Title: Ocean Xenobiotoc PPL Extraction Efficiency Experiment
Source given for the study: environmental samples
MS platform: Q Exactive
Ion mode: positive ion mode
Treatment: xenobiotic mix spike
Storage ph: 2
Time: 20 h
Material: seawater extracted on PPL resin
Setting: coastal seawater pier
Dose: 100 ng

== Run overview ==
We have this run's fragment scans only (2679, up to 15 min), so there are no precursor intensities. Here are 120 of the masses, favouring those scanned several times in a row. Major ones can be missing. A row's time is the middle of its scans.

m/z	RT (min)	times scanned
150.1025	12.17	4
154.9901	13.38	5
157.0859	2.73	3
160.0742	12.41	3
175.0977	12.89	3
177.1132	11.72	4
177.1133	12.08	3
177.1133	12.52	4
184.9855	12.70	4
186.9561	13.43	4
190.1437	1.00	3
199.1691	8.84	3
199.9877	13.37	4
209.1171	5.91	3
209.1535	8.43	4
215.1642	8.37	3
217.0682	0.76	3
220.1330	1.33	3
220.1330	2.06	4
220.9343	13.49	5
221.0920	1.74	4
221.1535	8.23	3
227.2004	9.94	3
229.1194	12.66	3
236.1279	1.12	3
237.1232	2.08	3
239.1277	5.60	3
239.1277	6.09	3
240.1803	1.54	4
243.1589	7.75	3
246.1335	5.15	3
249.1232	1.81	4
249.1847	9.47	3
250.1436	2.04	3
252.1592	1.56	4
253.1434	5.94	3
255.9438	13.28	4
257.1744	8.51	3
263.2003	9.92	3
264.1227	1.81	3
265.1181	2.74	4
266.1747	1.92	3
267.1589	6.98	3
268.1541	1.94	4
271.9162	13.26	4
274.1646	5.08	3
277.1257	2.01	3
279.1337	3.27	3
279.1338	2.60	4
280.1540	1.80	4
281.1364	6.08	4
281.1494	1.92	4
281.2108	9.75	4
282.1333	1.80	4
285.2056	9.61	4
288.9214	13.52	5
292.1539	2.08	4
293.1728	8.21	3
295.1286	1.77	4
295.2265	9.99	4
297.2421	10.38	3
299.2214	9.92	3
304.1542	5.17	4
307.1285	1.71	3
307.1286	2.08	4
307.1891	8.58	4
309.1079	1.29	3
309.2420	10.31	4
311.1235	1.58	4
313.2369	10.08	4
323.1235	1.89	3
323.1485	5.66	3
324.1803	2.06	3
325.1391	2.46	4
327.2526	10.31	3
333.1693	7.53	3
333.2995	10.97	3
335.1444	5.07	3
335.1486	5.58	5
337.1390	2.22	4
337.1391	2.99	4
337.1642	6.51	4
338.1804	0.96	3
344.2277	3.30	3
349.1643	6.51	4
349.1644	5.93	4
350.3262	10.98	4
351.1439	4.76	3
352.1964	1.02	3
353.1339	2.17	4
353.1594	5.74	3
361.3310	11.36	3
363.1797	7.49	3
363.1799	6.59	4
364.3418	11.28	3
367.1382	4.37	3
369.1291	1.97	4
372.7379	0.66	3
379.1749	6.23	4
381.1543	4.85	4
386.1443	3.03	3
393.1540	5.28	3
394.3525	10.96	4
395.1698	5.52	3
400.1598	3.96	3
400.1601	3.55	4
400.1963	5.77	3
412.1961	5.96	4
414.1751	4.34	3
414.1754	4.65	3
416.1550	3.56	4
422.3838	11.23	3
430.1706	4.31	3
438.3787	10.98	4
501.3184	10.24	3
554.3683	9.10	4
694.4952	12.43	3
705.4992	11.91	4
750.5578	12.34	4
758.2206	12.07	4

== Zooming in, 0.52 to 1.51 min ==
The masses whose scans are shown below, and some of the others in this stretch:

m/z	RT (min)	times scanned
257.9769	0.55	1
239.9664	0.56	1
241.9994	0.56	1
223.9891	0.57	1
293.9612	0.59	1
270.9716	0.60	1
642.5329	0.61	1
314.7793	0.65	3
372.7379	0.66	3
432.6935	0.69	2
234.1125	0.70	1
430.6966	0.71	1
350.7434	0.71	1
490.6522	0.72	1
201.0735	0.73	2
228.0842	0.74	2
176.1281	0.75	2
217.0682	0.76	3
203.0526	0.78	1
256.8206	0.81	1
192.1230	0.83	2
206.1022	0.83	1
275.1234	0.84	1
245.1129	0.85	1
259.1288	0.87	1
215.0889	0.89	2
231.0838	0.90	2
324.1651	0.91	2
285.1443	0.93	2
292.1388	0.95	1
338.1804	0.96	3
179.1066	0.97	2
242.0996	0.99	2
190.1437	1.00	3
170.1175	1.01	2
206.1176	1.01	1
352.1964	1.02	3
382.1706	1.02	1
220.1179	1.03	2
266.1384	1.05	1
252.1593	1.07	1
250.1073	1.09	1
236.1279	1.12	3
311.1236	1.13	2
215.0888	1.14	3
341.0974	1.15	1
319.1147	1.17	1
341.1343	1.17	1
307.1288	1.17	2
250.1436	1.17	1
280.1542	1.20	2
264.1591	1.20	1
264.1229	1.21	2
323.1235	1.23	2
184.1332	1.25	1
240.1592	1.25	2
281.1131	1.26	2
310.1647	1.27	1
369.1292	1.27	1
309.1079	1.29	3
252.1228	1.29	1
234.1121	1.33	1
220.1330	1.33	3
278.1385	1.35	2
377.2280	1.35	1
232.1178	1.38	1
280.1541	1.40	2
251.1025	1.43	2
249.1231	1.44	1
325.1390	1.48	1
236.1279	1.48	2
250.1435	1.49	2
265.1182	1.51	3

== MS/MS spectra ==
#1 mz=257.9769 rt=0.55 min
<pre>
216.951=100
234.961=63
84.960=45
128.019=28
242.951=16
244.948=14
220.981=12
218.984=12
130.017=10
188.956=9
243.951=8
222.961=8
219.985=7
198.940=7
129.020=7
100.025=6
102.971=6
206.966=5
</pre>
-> Likely inorganic or metal-containing ion.

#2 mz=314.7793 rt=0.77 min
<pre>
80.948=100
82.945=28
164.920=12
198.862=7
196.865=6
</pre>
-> Likely inorganic or metal-containing ion.

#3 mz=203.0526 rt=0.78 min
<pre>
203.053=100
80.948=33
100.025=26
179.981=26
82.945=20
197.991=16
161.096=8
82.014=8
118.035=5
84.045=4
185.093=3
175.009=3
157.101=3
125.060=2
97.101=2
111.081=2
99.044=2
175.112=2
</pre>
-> Best ion formula, uncertain: C6H12NaO6+. Some main peaks are unassigned, so the spectrum may be mixed.

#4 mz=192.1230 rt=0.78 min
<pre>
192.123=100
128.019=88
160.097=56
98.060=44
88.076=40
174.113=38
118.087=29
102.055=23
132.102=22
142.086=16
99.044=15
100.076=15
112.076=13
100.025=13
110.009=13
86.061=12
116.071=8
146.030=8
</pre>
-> Likely formula C8H17NO4 ([M+H]+, ion C8H18NO4+). This scan alone may not settle the call.
Peaks:
  192.123 C8H18NO4+ (precursor)
  174.113 C8H16NO3+ loss of H2O
  160.097 C7H14NO3+ loss of CH4O
  142.086 C7H12NO2+
  132.102 C6H14NO2+ loss of C2H4O2
  118.087 C5H12NO2+ loss of C3H6O2
  116.071 C5H10NO2+ loss of C3H8O2
  112.076 C6H10NO+
  102.055 C4H8NO2+ loss of C4H10O2
  100.076 C5H10NO+ loss of C3H8O3
  99.044 C5H7O2+
  98.060 C5H8NO+
  88.076 C4H10NO+
  86.061 C4H8NO+

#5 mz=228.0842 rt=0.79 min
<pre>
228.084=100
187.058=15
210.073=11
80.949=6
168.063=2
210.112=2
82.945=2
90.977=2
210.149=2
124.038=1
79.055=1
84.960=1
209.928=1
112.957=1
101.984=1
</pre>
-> Likely formula C8H15NO5 ([M+Na]+, ion C8H15NNaO5+).
Peaks:
  228.084 C8H15NNaO5+ (precursor)
  210.073 C8H13NNaO4+ loss of H2O
  187.058 C6H12NaO5+ loss of C2H3N
  168.063 C6H11NNaO3+ loss of C2H4O2
  124.038 C4H7NNaO2+
  79.055 C6H7+

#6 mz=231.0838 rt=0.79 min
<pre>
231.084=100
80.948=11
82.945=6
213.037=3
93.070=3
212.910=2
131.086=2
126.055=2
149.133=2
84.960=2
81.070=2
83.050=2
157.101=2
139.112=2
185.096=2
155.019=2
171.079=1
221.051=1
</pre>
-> Best ion formula, uncertain: C8H16NaO6+. Another ion of the same compound would help confirm this.

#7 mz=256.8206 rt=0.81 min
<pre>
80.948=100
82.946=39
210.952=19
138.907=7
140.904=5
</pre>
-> Likely inorganic or metal-containing ion.

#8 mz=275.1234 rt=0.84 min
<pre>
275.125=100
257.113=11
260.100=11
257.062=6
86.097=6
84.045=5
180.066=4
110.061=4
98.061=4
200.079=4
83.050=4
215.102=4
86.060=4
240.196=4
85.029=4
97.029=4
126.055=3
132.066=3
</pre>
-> Likely formula C11H18N2O6 ([M+H]+, ion C11H19N2O6+). This scan alone may not settle the call.
Peaks:
  275.125 C11H19N2O6+ (precursor)
  260.100 C10H16N2O6+•
  200.079 C8H12N2O4+•
  180.066 C9H10NO3+
  132.066 C5H10NO3+
  126.055 C6H8NO2+
  110.061 C6H8NO+
  98.061 C5H8NO+
  97.029 C5H5O2+
  86.097 C5H12N+
  86.060 C4H8NO+
  85.029 C4H5O2+
  84.045 C4H6NO+
  83.050 C5H7O+

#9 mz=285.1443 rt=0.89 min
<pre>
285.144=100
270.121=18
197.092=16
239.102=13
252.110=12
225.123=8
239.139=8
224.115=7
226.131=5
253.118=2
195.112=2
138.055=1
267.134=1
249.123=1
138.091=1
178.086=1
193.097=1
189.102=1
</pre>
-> The ion is C13H21N2O5+.

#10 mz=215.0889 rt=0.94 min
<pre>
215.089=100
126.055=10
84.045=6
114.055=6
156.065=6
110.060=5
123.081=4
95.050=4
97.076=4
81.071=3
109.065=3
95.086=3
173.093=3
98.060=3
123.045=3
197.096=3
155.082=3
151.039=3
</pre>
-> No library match. No confident formula. Small ions: 173.093 C7H13N2O3+, 155.082 C7H11N2O2+, 110.060 C6H8NO+, 98.060 C5H8NO+, 97.076 C5H9N2+.

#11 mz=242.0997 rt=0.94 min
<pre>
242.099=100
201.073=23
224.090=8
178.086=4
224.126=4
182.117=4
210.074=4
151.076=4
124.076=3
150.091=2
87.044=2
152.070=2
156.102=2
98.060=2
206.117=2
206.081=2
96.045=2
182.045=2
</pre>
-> Best ion formula, uncertain: C9H17NNaO5+.
Peaks:
  242.099 C9H17NNaO5+ (precursor)
  224.090 C9H15NNaO4+ loss of H2O
  210.074 C8H13NNaO4+ loss of CH4O
  201.073 C7H14NaO5+ loss of C2H3N
  156.102 C8H14NO2+ loss of CH3NaO3
  152.070 C8H10NO2+
  151.076 C9H11O2+
  150.091 C9H12NO+
  124.076 C7H10NO+
  98.060 C5H8NO+
  96.045 C5H6NO+
  87.044 C4H7O2+

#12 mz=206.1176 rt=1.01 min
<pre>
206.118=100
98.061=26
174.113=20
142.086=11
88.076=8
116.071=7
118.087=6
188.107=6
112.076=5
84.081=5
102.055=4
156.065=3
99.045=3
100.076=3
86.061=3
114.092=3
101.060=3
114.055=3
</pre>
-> Best ion formula, uncertain: C12H16NO2+.
Peaks:
  206.118 C12H16NO2+ (precursor)
  188.107 C12H14NO+ loss of H2O
  142.086 C7H12NO2+ loss of C5H4
  118.087 C5H12NO2+ loss of C7H4
  116.071 C5H10NO2+ loss of C7H6
  114.092 C6H12NO+ loss of C6H4O
  114.055 C5H8NO2+ loss of C7H8
  112.076 C6H10NO+ loss of C6H6O
  102.055 C4H8NO2+
  101.060 C5H9O2+
  100.076 C5H10NO+
  99.045 C5H7O2+
  98.061 C5H8NO+
  88.076 C4H10NO+
  86.061 C4H8NO+
  84.081 C5H10N+

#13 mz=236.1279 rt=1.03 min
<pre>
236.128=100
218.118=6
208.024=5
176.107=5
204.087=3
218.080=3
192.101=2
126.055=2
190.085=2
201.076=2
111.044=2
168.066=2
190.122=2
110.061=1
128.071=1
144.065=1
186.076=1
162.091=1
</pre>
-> The ion is C13H18NO3+. This scan alone may not settle the call.
Peaks:
  236.128 C13H18NO3+ (precursor)
  218.118 C13H16NO2+ loss of H2O
  176.107 C11H14NO+ loss of C2H4O2
  168.066 C8H10NO3+ loss of C5H8
  144.065 C6H10NO3+ loss of C7H8
  128.071 C6H10NO2+
  126.055 C6H8NO2+
  111.044 C6H7O2+
  110.061 C6H8NO+

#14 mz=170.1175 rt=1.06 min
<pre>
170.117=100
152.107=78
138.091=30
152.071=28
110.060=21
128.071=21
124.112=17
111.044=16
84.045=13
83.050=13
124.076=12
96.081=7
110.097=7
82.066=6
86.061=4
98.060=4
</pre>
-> Likely formula C9H15NO2 ([M+H]+, ion C9H16NO2+).
Peaks:
  170.117 C9H16NO2+ (precursor)
  152.107 C9H14NO+ loss of H2O
  138.091 C8H12NO+ loss of CH4O
  128.071 C6H10NO2+ loss of C3H6
  124.112 C8H14N+ loss of CH2O2
  124.076 C7H10NO+ loss of C2H6O
  111.044 C6H7O2+ loss of C3H9N
  110.097 C7H12N+ loss of C2H4O2
  110.060 C6H8NO+ loss of C3H8O
  98.060 C5H8NO+ loss of C4H8O
  96.081 C6H10N+ loss of C3H6O2
  86.061 C4H8NO+ loss of C5H8O
  84.045 C4H6NO+ loss of C5H10O
  83.050 C5H7O+ loss of C4H9NO
  82.066 C5H8N+ loss of C4H8O2

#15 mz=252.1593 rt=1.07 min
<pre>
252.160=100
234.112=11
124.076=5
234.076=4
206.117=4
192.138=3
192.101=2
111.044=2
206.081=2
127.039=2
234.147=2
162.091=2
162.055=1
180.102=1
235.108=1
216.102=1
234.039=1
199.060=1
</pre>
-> Best ion formula, uncertain: C14H22NO3+.

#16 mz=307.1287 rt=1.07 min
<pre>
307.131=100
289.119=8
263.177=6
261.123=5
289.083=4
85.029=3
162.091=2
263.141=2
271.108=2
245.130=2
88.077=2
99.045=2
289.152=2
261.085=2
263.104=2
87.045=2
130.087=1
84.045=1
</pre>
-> Best ion formula, uncertain: C15H19N2O5+. This scan alone may not settle the call.
Peaks:
  307.131 C15H19N2O5+ (precursor)
  289.119 C15H17N2O4+ loss of H2O
  271.108 C15H15N2O3+ loss of 2 H2O
  263.104 C13H15N2O4+ loss of C2H4O
  245.130 C14H17N2O2+ loss of CH2O3
  130.087 C6H12NO2+
  99.045 C5H7O2+
  88.077 C4H10NO+
  87.045 C4H7O2+
  85.029 C4H5O2+
  84.045 C4H6NO+

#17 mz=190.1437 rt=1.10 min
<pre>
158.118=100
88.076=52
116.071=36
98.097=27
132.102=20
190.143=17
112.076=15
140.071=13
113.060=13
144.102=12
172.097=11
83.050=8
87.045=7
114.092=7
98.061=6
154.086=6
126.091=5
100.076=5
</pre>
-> Likely formula C9H19NO3 ([M+H]+, ion C9H20NO3+).
Peaks:
  190.143 C9H20NO3+ (precursor)
  158.118 C8H16NO2+ loss of CH4O
  144.102 C7H14NO2+ loss of C2H6O
  132.102 C6H14NO2+ loss of C3H6O
  126.091 C7H12NO+
  116.071 C5H10NO2+ loss of C4H10O
  114.092 C6H12NO+ loss of C3H8O2
  113.060 C6H9O2+
  112.076 C6H10NO+
  100.076 C5H10NO+ loss of C4H10O2
  98.097 C6H12N+ loss of C3H8O3
  98.061 C5H8NO+
  88.076 C4H10NO+
  87.045 C4H7O2+
  83.050 C5H7O+

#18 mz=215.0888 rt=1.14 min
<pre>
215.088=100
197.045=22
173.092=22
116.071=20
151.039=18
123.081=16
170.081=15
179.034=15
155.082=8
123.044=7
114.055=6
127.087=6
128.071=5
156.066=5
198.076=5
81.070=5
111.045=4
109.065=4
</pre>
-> Best ion formula, uncertain: C8H16NaO5+.

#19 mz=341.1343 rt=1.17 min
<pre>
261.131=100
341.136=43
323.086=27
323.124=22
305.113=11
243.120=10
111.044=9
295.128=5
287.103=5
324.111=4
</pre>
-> The ion is C15H21N2O7+. Another ion of the same compound would help confirm this.

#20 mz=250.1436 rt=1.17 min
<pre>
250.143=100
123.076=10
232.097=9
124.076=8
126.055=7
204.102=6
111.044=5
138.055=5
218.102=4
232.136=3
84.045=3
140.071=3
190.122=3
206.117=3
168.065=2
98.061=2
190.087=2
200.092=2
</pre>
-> The ion is C14H20NO3+.
Peaks:
  250.143 C14H20NO3+ (precursor)
  204.102 C12H14NO2+ loss of C2H6O
  190.122 C12H16NO+ loss of C2H4O2
  190.087 C11H12NO2+ loss of C3H8O
  168.065 C8H10NO3+ loss of C6H10
  140.071 C7H10NO2+
  138.055 C7H8NO2+
  126.055 C6H8NO2+
  124.076 C7H10NO+
  111.044 C6H7O2+
  98.061 C5H8NO+
  84.045 C4H6NO+

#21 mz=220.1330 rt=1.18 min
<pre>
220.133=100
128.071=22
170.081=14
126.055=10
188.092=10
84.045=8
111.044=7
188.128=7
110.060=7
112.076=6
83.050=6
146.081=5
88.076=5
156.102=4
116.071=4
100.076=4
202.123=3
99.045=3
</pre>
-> Likely formula C13H17NO2 ([M+H]+, ion C13H18NO2+).
Peaks:
  220.133 C13H18NO2+ (precursor)
  202.123 C13H16NO+ loss of H2O
  156.102 C8H14NO2+ loss of C5H4
  128.071 C6H10NO2+ loss of C7H8
  126.055 C6H8NO2+ loss of C7H10
  116.071 C5H10NO2+
  112.076 C6H10NO+
  111.044 C6H7O2+
  110.060 C6H8NO+
  100.076 C5H10NO+
  99.045 C5H7O2+
  88.076 C4H10NO+
  84.045 C4H6NO+
  83.050 C5H7O+

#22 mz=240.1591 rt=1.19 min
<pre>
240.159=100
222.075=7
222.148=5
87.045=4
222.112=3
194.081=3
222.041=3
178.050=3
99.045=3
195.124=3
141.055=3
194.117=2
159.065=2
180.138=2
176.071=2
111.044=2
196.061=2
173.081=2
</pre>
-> The ion is C13H22NO3+. This scan alone may not settle the call.

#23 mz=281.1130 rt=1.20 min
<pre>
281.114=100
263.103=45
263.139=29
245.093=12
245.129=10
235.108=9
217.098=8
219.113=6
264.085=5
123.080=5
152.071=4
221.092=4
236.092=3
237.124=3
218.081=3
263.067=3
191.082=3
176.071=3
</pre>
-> The ion is C13H17N2O5+. This scan alone may not settle the call.
Peaks:
  281.114 C13H17N2O5+ (precursor)
  263.103 C13H15N2O4+ loss of H2O
  245.093 C13H13N2O3+ loss of 2 H2O
  237.124 C12H17N2O3+ loss of CO2
  236.092 C12H14NO4+ loss of CH3NO
  235.108 C12H15N2O3+ loss of CH2O2
  221.092 C11H13N2O3+ loss of C2H4O2
  219.113 C12H15N2O2+ loss of CH2O3
  218.081 C12H12NO3+ loss of CH5NO2
  217.098 C12H13N2O2+ loss of CH2O2 + H2O
  191.082 C10H11N2O2+ loss of C3H6O3
  176.071 C10H10NO2+
  152.071 C8H10NO2+

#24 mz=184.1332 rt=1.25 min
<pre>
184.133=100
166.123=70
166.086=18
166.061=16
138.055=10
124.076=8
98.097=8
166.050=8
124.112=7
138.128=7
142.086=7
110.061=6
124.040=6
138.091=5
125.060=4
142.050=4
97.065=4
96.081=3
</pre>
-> Likely formula C10H17NO2 ([M+H]+, ion C10H18NO2+).
Peaks:
  184.133 C10H18NO2+ (precursor)
  166.123 C10H16NO+ loss of H2O
  142.086 C7H12NO2+ loss of C3H6
  138.128 C9H16N+ loss of CH2O2
  138.091 C8H12NO+ loss of C2H6O
  125.060 C7H9O2+ loss of C3H9N
  124.112 C8H14N+ loss of C2H4O2
  124.076 C7H10NO+ loss of C3H8O
  110.061 C6H8NO+ loss of C4H10O
  98.097 C6H12N+ loss of C4H6O2
  97.065 C6H9O+ loss of C4H9NO
  96.081 C6H10N+ loss of C4H8O2

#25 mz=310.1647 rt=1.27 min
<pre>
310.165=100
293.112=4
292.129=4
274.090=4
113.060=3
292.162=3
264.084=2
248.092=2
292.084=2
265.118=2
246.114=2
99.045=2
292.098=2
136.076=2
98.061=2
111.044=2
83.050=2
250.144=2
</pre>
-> Best ion formula, uncertain: C16H24NO5+.
Peaks:
  310.165 C16H24NO5+ (precursor)
  250.144 C14H20NO3+ loss of C2H4O2
  248.092 C13H14NO4+
  246.114 C14H16NO3+
  136.076 C8H10NO+
  113.060 C6H9O2+
  111.044 C6H7O2+
  99.045 C5H7O2+
  98.061 C5H8NO+
  83.050 C5H7O+

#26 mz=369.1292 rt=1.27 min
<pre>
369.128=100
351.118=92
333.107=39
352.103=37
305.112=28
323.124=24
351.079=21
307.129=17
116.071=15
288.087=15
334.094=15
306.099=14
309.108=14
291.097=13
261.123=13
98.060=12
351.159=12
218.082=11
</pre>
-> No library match. No confident formula. Neutral losses: NH3 to 352.103, H2O + NH3 to 334.094, CH2O2 to 323.124, C2H4O2 to 309.108. Small ions: 116.071 C5H10NO2+, 98.060 C5H8NO+.

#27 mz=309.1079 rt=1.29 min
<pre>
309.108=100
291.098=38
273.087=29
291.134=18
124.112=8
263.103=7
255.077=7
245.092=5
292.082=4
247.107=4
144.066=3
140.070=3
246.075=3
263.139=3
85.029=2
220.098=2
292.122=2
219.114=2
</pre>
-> Likely formula C14H16N2O6 ([M+H]+, ion C14H17N2O6+).
Peaks:
  309.108 C14H17N2O6+ (precursor)
  292.082 C14H14NO6+ loss of NH3
  291.098 C14H15N2O5+ loss of H2O
  273.087 C14H13N2O4+ loss of 2 H2O
  263.103 C13H15N2O4+ loss of CH2O2
  255.077 C14H11N2O3+ loss of 3 H2O
  245.092 C13H13N2O3+ loss of CH2O2 + H2O
  220.098 C12H14NO3+ loss of C2H3NO3
  219.114 C12H15N2O2+ loss of C2H2O4
  144.066 C6H10NO3+
  140.070 C7H10NO2+
  124.112 C8H14N+
  85.029 C4H5O2+

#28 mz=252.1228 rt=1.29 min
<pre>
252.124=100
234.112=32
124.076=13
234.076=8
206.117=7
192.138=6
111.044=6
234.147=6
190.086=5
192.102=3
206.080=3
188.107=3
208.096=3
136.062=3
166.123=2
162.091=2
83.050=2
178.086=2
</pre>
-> Likely formula C13H17NO4 ([M+H]+, ion C13H18NO4+).
Peaks:
  252.124 C13H18NO4+ (precursor)
  234.112 C13H16NO3+ loss of H2O
  206.117 C12H16NO2+ loss of CH2O2
  192.102 C11H14NO2+ loss of C2H4O2
  190.086 C11H12NO2+ loss of C2H6O2
  178.086 C10H12NO2+ loss of C3H6O2
  166.123 C10H16NO+ loss of C3H2O3
  162.091 C10H12NO+ loss of C3H6O3
  136.062 C4H10NO4+
  124.076 C7H10NO+
  111.044 C6H7O2+
  83.050 C5H7O+

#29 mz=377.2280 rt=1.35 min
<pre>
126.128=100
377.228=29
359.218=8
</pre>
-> Best ion formula, uncertain: C17H33N2O7+. Likely class: Carboxylic acids and derivatives.
Peaks:
  377.228 C17H33N2O7+ (precursor)
  359.218 C17H31N2O6+ loss of H2O
  126.128 C8H16N+
Possible structures for C17H32N2O7 [M+H]+ (probability):
  CCCC1CC(C(=O)NC(C(C)O)C2OC(O)C(O)C(O)C2O)N(C)C1 (39%)
  not listed (61%)

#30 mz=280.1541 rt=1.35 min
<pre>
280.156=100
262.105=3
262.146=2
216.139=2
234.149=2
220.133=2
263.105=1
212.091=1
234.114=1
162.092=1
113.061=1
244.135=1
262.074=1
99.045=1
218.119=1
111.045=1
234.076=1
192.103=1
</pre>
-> The ion is C15H22NO4+.
Peaks:
  280.156 C15H22NO4+ (precursor)
  234.149 C14H20NO2+ loss of CH2O2
  216.139 C14H18NO+ loss of CH2O2 + H2O
  212.091 C10H14NO4+ loss of C5H8
  192.103 C11H14NO2+ loss of C4H8O2
  162.092 C10H12NO+
  113.061 C6H9O2+
  111.045 C6H7O2+
  99.045 C5H7O2+

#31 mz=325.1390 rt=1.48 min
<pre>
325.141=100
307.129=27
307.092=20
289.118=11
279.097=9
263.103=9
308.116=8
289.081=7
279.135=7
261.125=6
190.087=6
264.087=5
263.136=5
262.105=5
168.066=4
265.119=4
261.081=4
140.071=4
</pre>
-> Likely formula C15H20N2O6 ([M+H]+, ion C15H21N2O6+).
Peaks:
  325.141 C15H21N2O6+ (precursor)
  307.129 C15H19N2O5+ loss of H2O
  279.135 C14H19N2O4+ loss of CH2O2
  265.119 C13H17N2O4+ loss of C2H4O2
  264.087 C13H14NO5+ loss of C2H7NO
  263.103 C13H15N2O4+ loss of C2H6O2
  261.125 C14H17N2O3+ loss of CH2O2 + H2O
  190.087 C11H12NO2+
  168.066 C8H10NO3+
  140.071 C7H10NO2+

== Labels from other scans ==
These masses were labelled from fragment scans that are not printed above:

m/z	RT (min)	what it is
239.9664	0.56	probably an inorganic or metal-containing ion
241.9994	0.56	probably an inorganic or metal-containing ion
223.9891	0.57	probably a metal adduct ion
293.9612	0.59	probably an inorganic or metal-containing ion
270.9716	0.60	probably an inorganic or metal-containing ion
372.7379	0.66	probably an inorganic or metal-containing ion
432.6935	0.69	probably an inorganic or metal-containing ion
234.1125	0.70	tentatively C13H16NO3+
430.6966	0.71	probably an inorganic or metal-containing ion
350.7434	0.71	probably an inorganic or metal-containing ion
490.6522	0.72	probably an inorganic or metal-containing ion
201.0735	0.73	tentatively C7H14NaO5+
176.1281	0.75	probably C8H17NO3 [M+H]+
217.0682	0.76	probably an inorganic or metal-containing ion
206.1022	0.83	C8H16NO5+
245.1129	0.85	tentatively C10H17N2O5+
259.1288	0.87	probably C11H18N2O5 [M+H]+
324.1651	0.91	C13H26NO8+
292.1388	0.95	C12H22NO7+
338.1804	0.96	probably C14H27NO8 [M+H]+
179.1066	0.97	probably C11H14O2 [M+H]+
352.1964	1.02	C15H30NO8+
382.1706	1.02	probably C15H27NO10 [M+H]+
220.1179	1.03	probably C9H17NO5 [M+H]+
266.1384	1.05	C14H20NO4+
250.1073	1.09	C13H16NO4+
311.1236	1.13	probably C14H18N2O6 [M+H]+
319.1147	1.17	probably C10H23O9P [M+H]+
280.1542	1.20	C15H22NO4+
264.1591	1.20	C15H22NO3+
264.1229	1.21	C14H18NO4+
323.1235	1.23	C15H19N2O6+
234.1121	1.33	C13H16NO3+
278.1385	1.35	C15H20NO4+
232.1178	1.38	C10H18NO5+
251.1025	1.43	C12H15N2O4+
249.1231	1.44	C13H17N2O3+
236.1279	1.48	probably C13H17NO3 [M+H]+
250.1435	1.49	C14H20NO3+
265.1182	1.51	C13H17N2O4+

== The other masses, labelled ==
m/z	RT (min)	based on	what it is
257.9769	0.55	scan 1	probably an inorganic or metal-containing ion
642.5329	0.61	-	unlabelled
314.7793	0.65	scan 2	probably an inorganic or metal-containing ion
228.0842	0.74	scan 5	probably C8H15NO5 [M+Na]+
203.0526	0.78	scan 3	tentatively C6H12NaO6+ (the spectrum may be mixed)
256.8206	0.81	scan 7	probably an inorganic or metal-containing ion
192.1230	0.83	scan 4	probably C8H17NO4 [M+H]+
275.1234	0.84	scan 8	probably C11H18N2O6 [M+H]+
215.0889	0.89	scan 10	unlabelled
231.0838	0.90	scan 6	tentatively C8H16NaO6+
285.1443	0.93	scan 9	probably C13H21N2O5+
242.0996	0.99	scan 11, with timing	probably [M+Na]+ of the molecule that gives 220.1179 (C9H17NO5)
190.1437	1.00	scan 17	probably C9H19NO3 [M+H]+
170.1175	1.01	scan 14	probably C9H15NO2 [M+H]+
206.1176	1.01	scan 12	tentatively C12H16NO2+
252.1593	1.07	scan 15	tentatively C14H22NO3+
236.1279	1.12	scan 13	probably C13H18NO3+
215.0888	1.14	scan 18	tentatively C8H16NaO5+
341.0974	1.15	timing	probably [M+Na]+ of the molecule that gives 319.1147 (C10H23O9P)
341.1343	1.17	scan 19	probably C15H21N2O7+
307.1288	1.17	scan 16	tentatively C15H19N2O5+
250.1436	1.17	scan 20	C14H20NO3+
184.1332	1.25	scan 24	probably C10H17NO2 [M+H]+
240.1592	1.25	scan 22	probably C13H22NO3+
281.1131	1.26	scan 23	probably C13H17N2O5+
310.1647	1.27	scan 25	tentatively C16H24NO5+
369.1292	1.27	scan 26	unlabelled
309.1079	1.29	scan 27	probably C14H16N2O6 [M+H]+
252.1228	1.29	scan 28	probably C13H17NO4 [M+H]+
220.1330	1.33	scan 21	probably C13H17NO2 [M+H]+
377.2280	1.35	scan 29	tentatively C17H33N2O7+
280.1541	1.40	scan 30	C15H22NO4+
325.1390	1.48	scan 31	probably C15H20N2O6 [M+H]+

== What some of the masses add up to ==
- At 1.03 min, 2 masses probably come from one molecule, C9H17NO5: 220.1179 [M+H]+ and 242.0996 [M+Na]+.
- At 1.17 min, 2 masses probably come from one molecule, C10H23O9P: 319.1147 [M+H]+ and 341.0974 [M+Na]+.